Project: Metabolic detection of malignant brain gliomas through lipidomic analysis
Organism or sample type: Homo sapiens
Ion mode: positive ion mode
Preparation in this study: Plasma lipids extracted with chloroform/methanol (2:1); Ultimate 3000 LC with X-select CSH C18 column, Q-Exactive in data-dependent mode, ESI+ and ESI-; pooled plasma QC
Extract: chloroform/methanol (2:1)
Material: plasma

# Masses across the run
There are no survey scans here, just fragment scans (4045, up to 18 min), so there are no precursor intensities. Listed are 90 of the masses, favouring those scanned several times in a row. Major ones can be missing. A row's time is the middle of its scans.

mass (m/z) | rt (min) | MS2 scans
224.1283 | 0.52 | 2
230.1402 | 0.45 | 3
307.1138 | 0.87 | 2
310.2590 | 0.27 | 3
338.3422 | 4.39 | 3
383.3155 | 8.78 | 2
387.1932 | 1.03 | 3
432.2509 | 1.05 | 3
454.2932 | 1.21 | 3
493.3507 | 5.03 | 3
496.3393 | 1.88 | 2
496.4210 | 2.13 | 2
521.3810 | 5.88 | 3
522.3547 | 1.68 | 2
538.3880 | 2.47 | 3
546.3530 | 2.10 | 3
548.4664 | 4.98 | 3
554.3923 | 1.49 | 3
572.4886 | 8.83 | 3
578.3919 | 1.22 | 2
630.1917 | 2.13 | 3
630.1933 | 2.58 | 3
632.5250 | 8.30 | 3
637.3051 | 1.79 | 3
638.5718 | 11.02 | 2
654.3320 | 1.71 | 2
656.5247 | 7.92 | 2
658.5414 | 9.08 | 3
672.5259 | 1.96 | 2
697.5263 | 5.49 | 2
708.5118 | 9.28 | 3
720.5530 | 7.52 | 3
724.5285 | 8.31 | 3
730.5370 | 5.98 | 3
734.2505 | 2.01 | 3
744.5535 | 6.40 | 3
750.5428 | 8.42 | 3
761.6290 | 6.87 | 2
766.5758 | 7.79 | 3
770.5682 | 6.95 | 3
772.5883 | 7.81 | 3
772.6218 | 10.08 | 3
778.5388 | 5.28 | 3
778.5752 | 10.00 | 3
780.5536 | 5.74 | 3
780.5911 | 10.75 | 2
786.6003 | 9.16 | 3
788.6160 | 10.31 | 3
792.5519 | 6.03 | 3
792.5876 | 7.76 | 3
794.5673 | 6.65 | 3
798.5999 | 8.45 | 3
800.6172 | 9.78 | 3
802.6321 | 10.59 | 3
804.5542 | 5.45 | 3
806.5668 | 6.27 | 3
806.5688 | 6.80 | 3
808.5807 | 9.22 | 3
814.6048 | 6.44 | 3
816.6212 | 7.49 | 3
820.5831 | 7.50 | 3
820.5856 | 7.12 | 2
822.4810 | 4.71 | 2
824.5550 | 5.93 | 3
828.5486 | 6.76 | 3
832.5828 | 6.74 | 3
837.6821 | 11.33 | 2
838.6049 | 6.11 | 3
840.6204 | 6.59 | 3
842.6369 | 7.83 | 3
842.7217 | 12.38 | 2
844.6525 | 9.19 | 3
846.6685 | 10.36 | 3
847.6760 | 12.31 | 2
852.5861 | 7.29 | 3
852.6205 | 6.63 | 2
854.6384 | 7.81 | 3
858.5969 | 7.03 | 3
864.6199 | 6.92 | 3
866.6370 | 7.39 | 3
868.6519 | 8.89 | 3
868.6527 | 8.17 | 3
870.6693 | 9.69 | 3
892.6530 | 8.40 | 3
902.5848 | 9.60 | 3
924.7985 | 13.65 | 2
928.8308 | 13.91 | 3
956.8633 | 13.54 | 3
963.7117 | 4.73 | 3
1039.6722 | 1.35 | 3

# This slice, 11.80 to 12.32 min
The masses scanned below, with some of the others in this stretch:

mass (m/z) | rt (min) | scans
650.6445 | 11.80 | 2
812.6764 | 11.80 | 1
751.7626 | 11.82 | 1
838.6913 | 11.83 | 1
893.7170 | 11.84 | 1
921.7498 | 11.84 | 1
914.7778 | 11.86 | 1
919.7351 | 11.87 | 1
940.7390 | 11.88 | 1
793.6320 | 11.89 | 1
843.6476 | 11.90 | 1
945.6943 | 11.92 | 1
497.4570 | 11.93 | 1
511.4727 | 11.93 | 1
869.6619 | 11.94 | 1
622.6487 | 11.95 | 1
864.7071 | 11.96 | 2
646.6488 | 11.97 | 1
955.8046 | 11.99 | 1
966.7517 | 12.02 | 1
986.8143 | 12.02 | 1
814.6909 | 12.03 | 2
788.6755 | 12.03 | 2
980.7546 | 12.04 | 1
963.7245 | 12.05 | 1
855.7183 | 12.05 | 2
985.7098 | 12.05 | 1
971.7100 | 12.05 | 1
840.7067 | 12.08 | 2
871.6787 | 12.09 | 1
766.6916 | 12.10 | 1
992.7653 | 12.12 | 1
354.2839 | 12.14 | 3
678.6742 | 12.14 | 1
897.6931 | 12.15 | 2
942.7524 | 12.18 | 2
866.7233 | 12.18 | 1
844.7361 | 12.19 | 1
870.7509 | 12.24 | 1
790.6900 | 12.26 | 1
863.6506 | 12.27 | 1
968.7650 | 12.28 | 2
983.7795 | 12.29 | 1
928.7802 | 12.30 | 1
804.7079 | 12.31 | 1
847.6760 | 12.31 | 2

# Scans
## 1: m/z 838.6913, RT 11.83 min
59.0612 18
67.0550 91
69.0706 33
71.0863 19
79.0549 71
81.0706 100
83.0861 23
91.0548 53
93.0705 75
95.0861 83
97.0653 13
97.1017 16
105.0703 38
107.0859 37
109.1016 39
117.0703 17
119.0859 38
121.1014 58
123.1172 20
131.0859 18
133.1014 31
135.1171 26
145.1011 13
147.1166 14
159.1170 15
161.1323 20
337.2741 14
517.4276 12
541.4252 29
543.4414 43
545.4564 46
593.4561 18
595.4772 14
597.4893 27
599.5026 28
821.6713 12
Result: [M+NH4]+ of TG 50:7, C53H88O6 (rule-based lipid annotation).
Peak assignments: 821.6713 C53H89O6+ (loss of NH3) | 599.5026 C39H67O4+ | 597.4893 C39H65O4+ | 595.4772 C39H63O4+ | 593.4561 C39H61O4+ | 545.4564 C35H61O4+ | 543.4414 C35H59O4+ | 541.4252 C35H57O4+ | 517.4276 C33H57O4+ | 337.2741 C21H37O3+ | 161.1323 C12H17+ | 159.1170 C12H15+ | 147.1166 C11H15+ | 145.1011 C11H13+ | 135.1171 C10H15+ | 133.1014 C10H13+ | 131.0859 C10H11+ | 123.1172 C9H15+ | 121.1014 C9H13+ | 119.0859 C9H11+ | 117.0703 C9H9+ | 109.1016 C8H13+ | 107.0859 C8H11+ | 105.0703 C8H9+ | 97.1017 C7H13+ | 97.0653 C6H9O+ | 95.0861 C7H11+ | 93.0705 C7H9+ | 91.0548 C7H7+ | 83.0861 C6H11+ | 81.0706 C6H9+ | 79.0549 C6H7+ | 71.0863 C5H11+ | 69.0706 C5H9+ | 67.0550 C5H7+

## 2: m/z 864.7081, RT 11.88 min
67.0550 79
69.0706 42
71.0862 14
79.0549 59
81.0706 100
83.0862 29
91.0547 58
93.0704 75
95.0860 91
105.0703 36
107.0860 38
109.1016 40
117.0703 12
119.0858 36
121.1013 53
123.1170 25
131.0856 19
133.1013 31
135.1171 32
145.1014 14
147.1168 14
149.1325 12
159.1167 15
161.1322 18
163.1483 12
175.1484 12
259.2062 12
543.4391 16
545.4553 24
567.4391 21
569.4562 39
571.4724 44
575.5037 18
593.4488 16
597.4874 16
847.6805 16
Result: Lipid: TG 52:8 (C55H90O6, [M+NH4]+).
Peak assignments: 847.6805 C55H91O6+ (loss of NH3) | 597.4874 C39H65O4+ | 593.4488 C38H59NO4+• | 575.5037 C37H67O4+ | 571.4724 C37H63O4+ | 569.4562 C37H61O4+ | 259.2062 C18H27O+ | 175.1484 C13H19+ | 163.1483 C12H19+ | 161.1322 C12H17+ | 159.1167 C12H15+ | 149.1325 C11H17+ | 147.1168 C11H15+ | 145.1014 C11H13+ | 135.1171 C10H15+ | 133.1013 C10H13+ | 131.0856 C10H11+ | 123.1170 C9H15+ | 121.1013 C9H13+ | 119.0858 C9H11+ | 117.0703 C9H9+ | 109.1016 C8H13+ | 107.0860 C8H11+ | 105.0703 C8H9+ | 95.0860 C7H11+ | 93.0704 C7H9+ | 91.0547 C7H7+ | 83.0862 C6H11+ | 81.0706 C6H9+ | 79.0549 C6H7+ | 71.0862 C5H11+ | 69.0706 C5H9+ | 67.0550 C5H7+

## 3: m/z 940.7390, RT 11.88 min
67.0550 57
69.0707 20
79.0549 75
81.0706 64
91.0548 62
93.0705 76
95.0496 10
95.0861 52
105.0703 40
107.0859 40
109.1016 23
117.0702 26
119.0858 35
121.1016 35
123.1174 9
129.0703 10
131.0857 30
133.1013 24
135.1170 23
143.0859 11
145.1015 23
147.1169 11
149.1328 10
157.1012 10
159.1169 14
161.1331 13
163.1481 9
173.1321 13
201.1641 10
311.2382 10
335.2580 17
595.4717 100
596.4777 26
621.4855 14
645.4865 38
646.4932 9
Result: triacylglycerol; TG 58:12; C61H94O6; [M+NH4]+.
Peak assignments: 645.4865 C43H65O4+ | 595.4717 C39H63O4+ | 335.2580 C21H35O3+ | 311.2382 C22H31O+ | 201.1641 C15H21+ | 163.1481 C12H19+ | 161.1331 C12H17+ | 159.1169 C12H15+ | 157.1012 C12H13+ | 149.1328 C11H17+ | 147.1169 C11H15+ | 145.1015 C11H13+ | 143.0859 C11H11+ | 135.1170 C10H15+ | 133.1013 C10H13+ | 131.0857 C10H11+ | 129.0703 C10H9+ | 123.1174 C9H15+ | 121.1016 C9H13+ | 119.0858 C9H11+ | 117.0702 C9H9+ | 109.1016 C8H13+ | 107.0859 C8H11+ | 105.0703 C8H9+ | 95.0861 C7H11+ | 95.0496 C6H7O+ | 93.0705 C7H9+ | 91.0548 C7H7+ | 81.0706 C6H9+ | 79.0549 C6H7+ | 69.0707 C5H9+ | 67.0550 C5H7+

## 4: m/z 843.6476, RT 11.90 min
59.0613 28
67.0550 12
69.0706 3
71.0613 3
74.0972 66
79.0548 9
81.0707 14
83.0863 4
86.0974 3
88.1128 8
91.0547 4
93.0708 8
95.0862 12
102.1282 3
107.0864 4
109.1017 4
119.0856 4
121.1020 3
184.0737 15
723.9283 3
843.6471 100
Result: Comes out with scan 1, and the two masses fit one molecule, C53H88O6, as [M+NH4]+ there and [M+Na]+ here. That would make the ion C53H88NaO6+.

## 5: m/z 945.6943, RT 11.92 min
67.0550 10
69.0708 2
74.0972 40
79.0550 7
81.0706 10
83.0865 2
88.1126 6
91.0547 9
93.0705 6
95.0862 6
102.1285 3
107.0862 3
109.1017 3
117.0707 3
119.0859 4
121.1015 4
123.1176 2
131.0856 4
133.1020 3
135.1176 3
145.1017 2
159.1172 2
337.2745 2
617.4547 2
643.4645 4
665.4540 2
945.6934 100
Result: Elutes with scan 3, and the two masses fit one molecule, C61H94O6, as [M+NH4]+ there and [M+Na]+ here. The ion is then C61H94NaO6+.
Peak assignments: 945.6934 C61H94NaO6+ (precursor) | 665.4540 C43H62NaO4+ | 617.4547 C39H62NaO4+ | 159.1172 C12H15+ | 145.1017 C11H13+ | 135.1176 C10H15+ | 133.1020 C10H13+ | 131.0856 C10H11+ | 123.1176 C9H15+ | 121.1015 C9H13+ | 119.0859 C9H11+ | 117.0707 C9H9+ | 109.1017 C8H13+ | 107.0862 C8H11+ | 95.0862 C7H11+ | 93.0705 C7H9+ | 91.0547 C7H7+ | 83.0865 C6H11+ | 81.0706 C6H9+ | 79.0550 C6H7+ | 69.0708 C5H9+ | 67.0550 C5H7+

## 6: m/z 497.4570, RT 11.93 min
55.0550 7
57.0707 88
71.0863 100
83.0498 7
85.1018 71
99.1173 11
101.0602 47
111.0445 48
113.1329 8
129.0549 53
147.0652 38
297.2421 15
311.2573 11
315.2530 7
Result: Ion formula C31H61O4+; adduct and structure open. (p = 0.99). Likely class: Fatty Acyls.
Peak assignments: 315.2530 C18H35O4+ | 297.2421 C18H33O3+ | 147.0652 C6H11O4+ | 129.0549 C6H9O3+ | 113.1329 C8H17+ | 111.0445 C6H7O2+ | 101.0602 C5H9O2+ | 99.1173 C7H15+ | 85.1018 C6H13+ | 83.0498 C5H7O+ | 71.0863 C5H11+ | 57.0707 C4H9+ | 55.0550 C4H7+

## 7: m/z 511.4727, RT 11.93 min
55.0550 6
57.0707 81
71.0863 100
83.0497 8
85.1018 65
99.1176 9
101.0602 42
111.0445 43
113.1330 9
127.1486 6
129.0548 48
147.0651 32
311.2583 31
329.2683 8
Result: Ion formula C32H63O4+; adduct and structure open. (p = 0.98).
Peak assignments: 329.2683 C19H37O4+ | 311.2583 C19H35O3+ | 147.0651 C6H11O4+ | 129.0548 C6H9O3+ | 127.1486 C9H19+ | 113.1330 C8H17+ | 111.0445 C6H7O2+ | 101.0602 C5H9O2+ | 99.1176 C7H15+ | 85.1018 C6H13+ | 83.0497 C5H7O+ | 71.0863 C5H11+ | 57.0707 C4H9+ | 55.0550 C4H7+

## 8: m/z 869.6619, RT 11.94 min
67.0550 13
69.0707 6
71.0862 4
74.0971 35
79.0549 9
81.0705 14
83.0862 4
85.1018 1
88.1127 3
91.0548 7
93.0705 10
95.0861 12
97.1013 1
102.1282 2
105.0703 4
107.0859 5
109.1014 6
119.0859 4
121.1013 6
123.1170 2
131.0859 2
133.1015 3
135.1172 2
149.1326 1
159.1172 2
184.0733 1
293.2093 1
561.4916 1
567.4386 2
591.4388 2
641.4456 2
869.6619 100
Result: Comes out with scan 2, and the two masses fit one molecule, C55H90O6, as [M+NH4]+ there and [M+Na]+ here. So this ion is probably C55H90NaO6+.
Peak assignments: 869.6619 C55H90NaO6+ (precursor) | 591.4388 C37H60NaO4+ | 567.4386 C35H60NaO4+ | 561.4916 C36H65O4+ | 293.2093 C16H30NaO3+ | 159.1172 C12H15+ | 149.1326 C11H17+ | 135.1172 C10H15+ | 133.1015 C10H13+ | 131.0859 C10H11+ | 123.1170 C9H15+ | 121.1013 C9H13+ | 119.0859 C9H11+ | 109.1014 C8H13+ | 107.0859 C8H11+ | 105.0703 C8H9+ | 97.1013 C7H13+ | 95.0861 C7H11+ | 93.0705 C7H9+ | 91.0548 C7H7+ | 85.1018 C6H13+ | 83.0862 C6H11+ | 81.0705 C6H9+ | 79.0549 C6H7+ | 71.0862 C5H11+ | 69.0707 C5H9+ | 67.0550 C5H7+

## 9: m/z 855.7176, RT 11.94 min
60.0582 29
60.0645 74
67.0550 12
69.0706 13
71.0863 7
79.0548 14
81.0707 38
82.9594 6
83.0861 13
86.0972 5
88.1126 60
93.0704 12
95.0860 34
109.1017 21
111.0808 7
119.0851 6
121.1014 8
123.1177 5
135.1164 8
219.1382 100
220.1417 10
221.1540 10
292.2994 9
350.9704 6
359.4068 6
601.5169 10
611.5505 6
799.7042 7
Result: Ion formula C53H95N2O6+; adduct and structure open. This ion alone may not settle the call. (p = 0.94).
Peak assignments: 601.5169 C34H69N2O6+ | 292.2994 C20H38N+ | 221.1540 C14H21O2+ | 219.1382 C14H19O2+ | 123.1177 C9H15+ | 121.1014 C9H13+ | 119.0851 C9H11+ | 111.0808 C7H11O+ | 109.1017 C8H13+ | 95.0860 C7H11+ | 93.0704 C7H9+ | 88.1126 C5H14N+ | 86.0972 C5H12N+ | 83.0861 C6H11+ | 81.0707 C6H9+ | 79.0548 C6H7+ | 71.0863 C5H11+ | 69.0706 C5H9+ | 67.0550 C5H7+

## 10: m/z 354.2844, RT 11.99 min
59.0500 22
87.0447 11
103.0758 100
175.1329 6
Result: Likely formula C17H36O6 ([M+NH4]+, ion C17H40NO6+). (p = 0.95). Likely class: Organooxygen compounds.
Peak assignments: 175.1329 C9H19O3+ | 103.0758 C5H11O2+ | 87.0447 C4H7O2+ | 59.0500 C3H7O+
Possible structures for C17H36O6 [M+NH4]+ (probability): CCCCOCCOCCOCOCCOCCOCCCC: 0.42 | other: 0.58

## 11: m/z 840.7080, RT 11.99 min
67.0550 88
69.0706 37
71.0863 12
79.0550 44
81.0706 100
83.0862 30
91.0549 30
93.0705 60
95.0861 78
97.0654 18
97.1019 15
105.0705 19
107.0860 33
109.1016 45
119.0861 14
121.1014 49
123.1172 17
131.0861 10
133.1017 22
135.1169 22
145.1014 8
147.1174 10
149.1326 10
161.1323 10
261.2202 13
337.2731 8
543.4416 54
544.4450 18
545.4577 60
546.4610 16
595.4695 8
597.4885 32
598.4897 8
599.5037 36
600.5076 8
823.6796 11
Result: [M+NH4]+ of TG 50:6, C53H90O6 (rule-based lipid annotation). Only the total of carbons and double bonds is known.
Peak assignments: 823.6796 C53H91O6+ (loss of NH3) | 599.5037 C39H67O4+ | 597.4885 C39H65O4+ | 545.4577 C35H61O4+ | 543.4416 C35H59O4+ | 337.2731 C21H37O3+ | 161.1323 C12H17+ | 149.1326 C11H17+ | 147.1174 C11H15+ | 145.1014 C11H13+ | 135.1169 C10H15+ | 133.1017 C10H13+ | 131.0861 C10H11+ | 123.1172 C9H15+ | 121.1014 C9H13+ | 119.0861 C9H11+ | 109.1016 C8H13+ | 107.0860 C8H11+ | 105.0705 C8H9+ | 97.1019 C7H13+ | 97.0654 C6H9O+ | 95.0861 C7H11+ | 93.0705 C7H9+ | 91.0549 C7H7+ | 83.0862 C6H11+ | 81.0706 C6H9+ | 79.0550 C6H7+ | 71.0863 C5H11+ | 69.0706 C5H9+ | 67.0550 C5H7+

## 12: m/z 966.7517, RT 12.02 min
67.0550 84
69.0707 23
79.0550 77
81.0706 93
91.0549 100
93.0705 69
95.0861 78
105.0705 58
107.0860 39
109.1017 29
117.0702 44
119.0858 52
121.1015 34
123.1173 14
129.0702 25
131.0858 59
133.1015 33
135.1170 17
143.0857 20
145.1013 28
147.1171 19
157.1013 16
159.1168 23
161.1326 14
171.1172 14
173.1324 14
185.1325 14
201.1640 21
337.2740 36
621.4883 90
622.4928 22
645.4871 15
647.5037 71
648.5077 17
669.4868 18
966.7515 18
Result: [M+NH4]+ of TG 60:13, C63H96O6 (rule-based lipid annotation).
Peak assignments: 966.7515 C63H100NO6+ (precursor) | 669.4868 C45H65O4+ | 647.5037 C43H67O4+ | 645.4871 C43H65O4+ | 621.4883 C41H65O4+ | 337.2740 C21H37O3+ | 201.1640 C15H21+ | 185.1325 C14H17+ | 173.1324 C13H17+ | 171.1172 C13H15+ | 161.1326 C12H17+ | 159.1168 C12H15+ | 157.1013 C12H13+ | 147.1171 C11H15+ | 145.1013 C11H13+ | 143.0857 C11H11+ | 135.1170 C10H15+ | 133.1015 C10H13+ | 131.0858 C10H11+ | 129.0702 C10H9+ | 123.1173 C9H15+ | 121.1015 C9H13+ | 119.0858 C9H11+ | 117.0702 C9H9+ | 109.1017 C8H13+ | 107.0860 C8H11+ | 105.0705 C8H9+ | 95.0861 C7H11+ | 93.0705 C7H9+ | 91.0549 C7H7+ | 81.0706 C6H9+ | 79.0550 C6H7+ | 69.0707 C5H9+ | 67.0550 C5H7+

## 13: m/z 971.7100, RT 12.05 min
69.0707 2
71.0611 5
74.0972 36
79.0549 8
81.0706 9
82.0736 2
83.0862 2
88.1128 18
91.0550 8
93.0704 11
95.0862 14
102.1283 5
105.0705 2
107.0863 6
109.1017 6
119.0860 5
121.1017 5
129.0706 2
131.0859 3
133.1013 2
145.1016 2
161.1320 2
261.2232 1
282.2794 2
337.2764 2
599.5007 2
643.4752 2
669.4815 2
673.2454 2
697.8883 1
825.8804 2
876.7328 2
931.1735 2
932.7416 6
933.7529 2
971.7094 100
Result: Elutes with scan 12, and together they fit one molecule, C63H96O6, as [M+NH4]+ there and [M+Na]+ here. So this ion is probably C63H96NaO6+.
Peak assignments: 971.7094 C63H96NaO6+ (precursor) | 599.5007 C37H68NaO4+ | 337.2764 C21H37O3+ | 261.2232 C18H29O+ | 145.1016 C11H13+ | 133.1013 C10H13+ | 131.0859 C10H11+ | 129.0706 C10H9+ | 121.1017 C9H13+ | 119.0860 C9H11+ | 109.1017 C8H13+ | 107.0863 C8H11+ | 105.0705 C8H9+ | 95.0862 C7H11+ | 93.0704 C7H9+ | 91.0550 C7H7+ | 83.0862 C6H11+ | 81.0706 C6H9+ | 79.0549 C6H7+ | 69.0707 C5H9+

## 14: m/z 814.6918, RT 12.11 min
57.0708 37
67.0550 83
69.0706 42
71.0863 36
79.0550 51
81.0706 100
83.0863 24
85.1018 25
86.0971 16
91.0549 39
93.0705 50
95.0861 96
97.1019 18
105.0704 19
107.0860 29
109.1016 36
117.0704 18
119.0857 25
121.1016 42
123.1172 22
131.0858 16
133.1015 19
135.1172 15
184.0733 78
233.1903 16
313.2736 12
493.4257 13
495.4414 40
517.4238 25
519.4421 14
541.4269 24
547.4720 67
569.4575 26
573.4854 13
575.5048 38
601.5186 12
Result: Formula only (level 4): ion C51H92NO6+; adduct uncertain.
Peak assignments: 601.5186 C39H69O4+ | 575.5048 C37H67O4+ | 569.4575 C37H61O4+ | 547.4720 C35H63O4+ | 541.4269 C35H57O4+ | 519.4421 C33H59O4+ | 495.4414 C31H59O4+ | 493.4257 C31H57O4+ | 313.2736 C19H37O3+ | 233.1903 C16H25O+ | 135.1172 C10H15+ | 133.1015 C10H13+ | 131.0858 C10H11+ | 123.1172 C9H15+ | 121.1016 C9H13+ | 119.0857 C9H11+ | 117.0704 C9H9+ | 109.1016 C8H13+ | 107.0860 C8H11+ | 105.0704 C8H9+ | 97.1019 C7H13+ | 95.0861 C7H11+ | 93.0705 C7H9+ | 91.0549 C7H7+ | 86.0971 C5H12N+ | 85.1018 C6H13+ | 83.0863 C6H11+ | 81.0706 C6H9+ | 79.0550 C6H7+ | 71.0863 C5H11+ | 69.0706 C5H9+ | 67.0550 C5H7+ | 57.0708 C4H9+

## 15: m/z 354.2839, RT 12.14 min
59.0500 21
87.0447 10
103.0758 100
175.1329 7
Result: Likely formula C17H36O6 ([M+NH4]+, ion C17H40NO6+). (p = 0.95).
Peak assignments: 175.1329 C9H19O3+ | 103.0758 C5H11O2+ | 87.0447 C4H7O2+ | 59.0500 C3H7O+
Possible structures for C17H36O6 [M+NH4]+ (probability): CCCCOCCOCCOCOCCOCCOCCCC: 0.42 | other: 0.58

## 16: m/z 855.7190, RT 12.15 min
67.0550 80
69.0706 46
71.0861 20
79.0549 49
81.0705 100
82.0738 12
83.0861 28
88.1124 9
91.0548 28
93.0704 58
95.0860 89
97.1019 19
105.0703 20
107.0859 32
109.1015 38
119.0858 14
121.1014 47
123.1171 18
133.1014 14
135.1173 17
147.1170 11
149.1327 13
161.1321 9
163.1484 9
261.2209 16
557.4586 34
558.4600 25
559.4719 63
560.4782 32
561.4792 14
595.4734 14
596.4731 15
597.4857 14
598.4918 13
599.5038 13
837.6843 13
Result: Best ion formula, uncertain: C53H95N2O6+. This ion alone may not settle the call. (p = 0.75).
Peak assignments: 837.6843 C53H91NO6+• | 597.4857 C34H65N2O6+ | 596.4731 C38H62NO4+ | 261.2209 C18H29O+ | 163.1484 C12H19+ | 149.1327 C11H17+ | 147.1170 C11H15+ | 135.1173 C10H15+ | 133.1014 C10H13+ | 123.1171 C9H15+ | 121.1014 C9H13+ | 119.0858 C9H11+ | 109.1015 C8H13+ | 107.0859 C8H11+ | 105.0703 C8H9+ | 97.1019 C7H13+ | 95.0860 C7H11+ | 93.0704 C7H9+ | 91.0548 C7H7+ | 88.1124 C5H14N+ | 83.0861 C6H11+ | 81.0705 C6H9+ | 79.0549 C6H7+ | 71.0861 C5H11+ | 69.0706 C5H9+ | 67.0550 C5H7+

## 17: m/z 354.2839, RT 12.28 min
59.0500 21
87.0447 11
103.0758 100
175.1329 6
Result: Likely formula C17H36O6 ([M+NH4]+, ion C17H40NO6+). (p = 0.95).
Peak assignments: 175.1329 C9H19O3+ | 103.0758 C5H11O2+ | 87.0447 C4H7O2+ | 59.0500 C3H7O+
Possible structures for C17H36O6 [M+NH4]+ (probability): CCCCOCCOCCOCOCCOCCOCCCC: 0.42 | other: 0.58

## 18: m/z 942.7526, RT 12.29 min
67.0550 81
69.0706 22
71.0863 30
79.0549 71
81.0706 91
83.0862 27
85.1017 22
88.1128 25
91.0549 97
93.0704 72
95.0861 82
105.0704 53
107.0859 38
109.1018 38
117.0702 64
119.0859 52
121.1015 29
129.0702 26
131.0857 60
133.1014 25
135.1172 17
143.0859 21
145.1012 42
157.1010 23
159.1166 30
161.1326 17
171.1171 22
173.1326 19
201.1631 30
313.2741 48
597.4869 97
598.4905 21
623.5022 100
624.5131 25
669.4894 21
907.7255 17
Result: Ion formula C61H100NO6+; adduct and structure open. (p = 1.00). Likely class: Glycerolipids.
Peak assignments: 907.7255 C61H95O5+ (loss of H2O + NH3) | 669.4894 C45H65O4+ | 623.5022 C41H67O4+ | 597.4869 C39H65O4+ | 313.2741 C19H37O3+ | 173.1326 C13H17+ | 171.1171 C13H15+ | 161.1326 C12H17+ | 159.1166 C12H15+ | 157.1010 C12H13+ | 145.1012 C11H13+ | 143.0859 C11H11+ | 135.1172 C10H15+ | 133.1014 C10H13+ | 131.0857 C10H11+ | 129.0702 C10H9+ | 121.1015 C9H13+ | 119.0859 C9H11+ | 117.0702 C9H9+ | 109.1018 C8H13+ | 107.0859 C8H11+ | 105.0704 C8H9+ | 95.0861 C7H11+ | 93.0704 C7H9+ | 91.0549 C7H7+ | 85.1017 C6H13+ | 83.0862 C6H11+ | 81.0706 C6H9+ | 79.0549 C6H7+ | 71.0863 C5H11+ | 69.0706 C5H9+ | 67.0550 C5H7+

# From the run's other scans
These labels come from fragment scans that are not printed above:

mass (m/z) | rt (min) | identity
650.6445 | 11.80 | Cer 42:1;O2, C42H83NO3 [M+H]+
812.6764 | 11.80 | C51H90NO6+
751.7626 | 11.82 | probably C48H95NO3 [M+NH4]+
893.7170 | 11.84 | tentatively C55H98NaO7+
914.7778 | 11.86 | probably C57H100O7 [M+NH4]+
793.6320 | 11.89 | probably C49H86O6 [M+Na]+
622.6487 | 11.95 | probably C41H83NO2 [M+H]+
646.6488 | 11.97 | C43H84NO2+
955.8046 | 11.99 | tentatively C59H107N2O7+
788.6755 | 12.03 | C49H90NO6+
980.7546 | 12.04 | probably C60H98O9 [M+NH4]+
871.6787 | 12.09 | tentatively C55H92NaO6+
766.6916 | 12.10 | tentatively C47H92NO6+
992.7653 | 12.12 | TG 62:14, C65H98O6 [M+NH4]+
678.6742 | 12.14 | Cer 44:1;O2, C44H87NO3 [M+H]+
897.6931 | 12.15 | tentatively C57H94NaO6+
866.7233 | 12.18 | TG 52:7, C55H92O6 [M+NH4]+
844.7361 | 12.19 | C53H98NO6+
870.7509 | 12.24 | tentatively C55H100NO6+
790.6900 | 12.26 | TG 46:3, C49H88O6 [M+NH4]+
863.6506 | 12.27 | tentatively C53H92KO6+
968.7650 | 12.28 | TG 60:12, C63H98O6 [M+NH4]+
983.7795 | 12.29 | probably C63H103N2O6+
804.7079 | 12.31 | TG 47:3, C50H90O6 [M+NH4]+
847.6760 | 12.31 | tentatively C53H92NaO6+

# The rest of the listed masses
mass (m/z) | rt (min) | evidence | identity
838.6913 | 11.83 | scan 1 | TG 50:7, C53H88O6 [M+NH4]+
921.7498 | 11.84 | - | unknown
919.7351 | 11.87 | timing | probably [M+Na]+ of the molecule that gives 914.7778 (C57H100O7)
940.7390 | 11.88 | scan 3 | TG 58:12, C61H94O6 [M+NH4]+
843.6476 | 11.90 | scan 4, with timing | probably [M+Na]+ of the molecule that gives 838.6913 (TG 50:7)
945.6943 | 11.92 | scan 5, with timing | probably [M+Na]+ of the molecule that gives 940.7390 (TG 58:12)
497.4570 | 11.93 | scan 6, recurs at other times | C31H61O4+ (perhaps background, or a peak's tail)
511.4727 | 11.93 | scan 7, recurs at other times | C32H63O4+ (perhaps background, or a peak's tail)
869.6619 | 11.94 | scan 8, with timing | probably [M+Na]+ of the molecule that gives 864.7071 (TG 52:8)
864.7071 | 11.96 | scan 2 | TG 52:8, C55H90O6 [M+NH4]+
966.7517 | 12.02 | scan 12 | TG 60:13, C63H96O6 [M+NH4]+
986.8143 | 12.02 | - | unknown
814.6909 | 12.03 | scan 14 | C51H92NO6+
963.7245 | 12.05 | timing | probably [M+H]+ of the molecule that gives 980.7546 (C60H98O9)
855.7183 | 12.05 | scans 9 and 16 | probably C53H95N2O6+
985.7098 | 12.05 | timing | probably [M+Na]+ of the molecule that gives 980.7546 (C60H98O9)
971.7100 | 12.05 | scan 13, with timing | probably [M+Na]+ of the molecule that gives 966.7517 (TG 60:13)
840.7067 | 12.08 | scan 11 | TG 50:6, C53H90O6 [M+NH4]+
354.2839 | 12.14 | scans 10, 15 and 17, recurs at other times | probably C17H36O6 [M+NH4]+ (perhaps background, or a peak's tail)
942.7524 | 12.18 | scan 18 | C61H100NO6+
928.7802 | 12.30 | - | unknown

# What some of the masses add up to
- At 11.83 min, 2 masses probably come from one molecule, TG 50:7 (C53H88O6): 838.6913 [M+NH4]+ and 843.6476 [M+Na]+.
- At 11.86 min, 2 masses probably come from one molecule, C57H100O7: 914.7778 [M+NH4]+ and 919.7351 [M+Na]+.
- At 11.88 min, 2 masses probably come from one molecule, TG 58:12 (C61H94O6): 940.7390 [M+NH4]+ and 945.6943 [M+Na]+.
- At 11.96 min, 2 masses probably come from one molecule, TG 52:8 (C55H90O6): 864.7071 [M+NH4]+ and 869.6619 [M+Na]+.
- At 12.02 min, 2 masses probably come from one molecule, TG 60:13 (C63H96O6): 966.7517 [M+NH4]+ and 971.7100 [M+Na]+.
- At 12.04 min, 3 masses probably come from one molecule, C60H98O9: 980.7546 [M+NH4]+, 963.7245 [M+H]+ and 985.7098 [M+Na]+.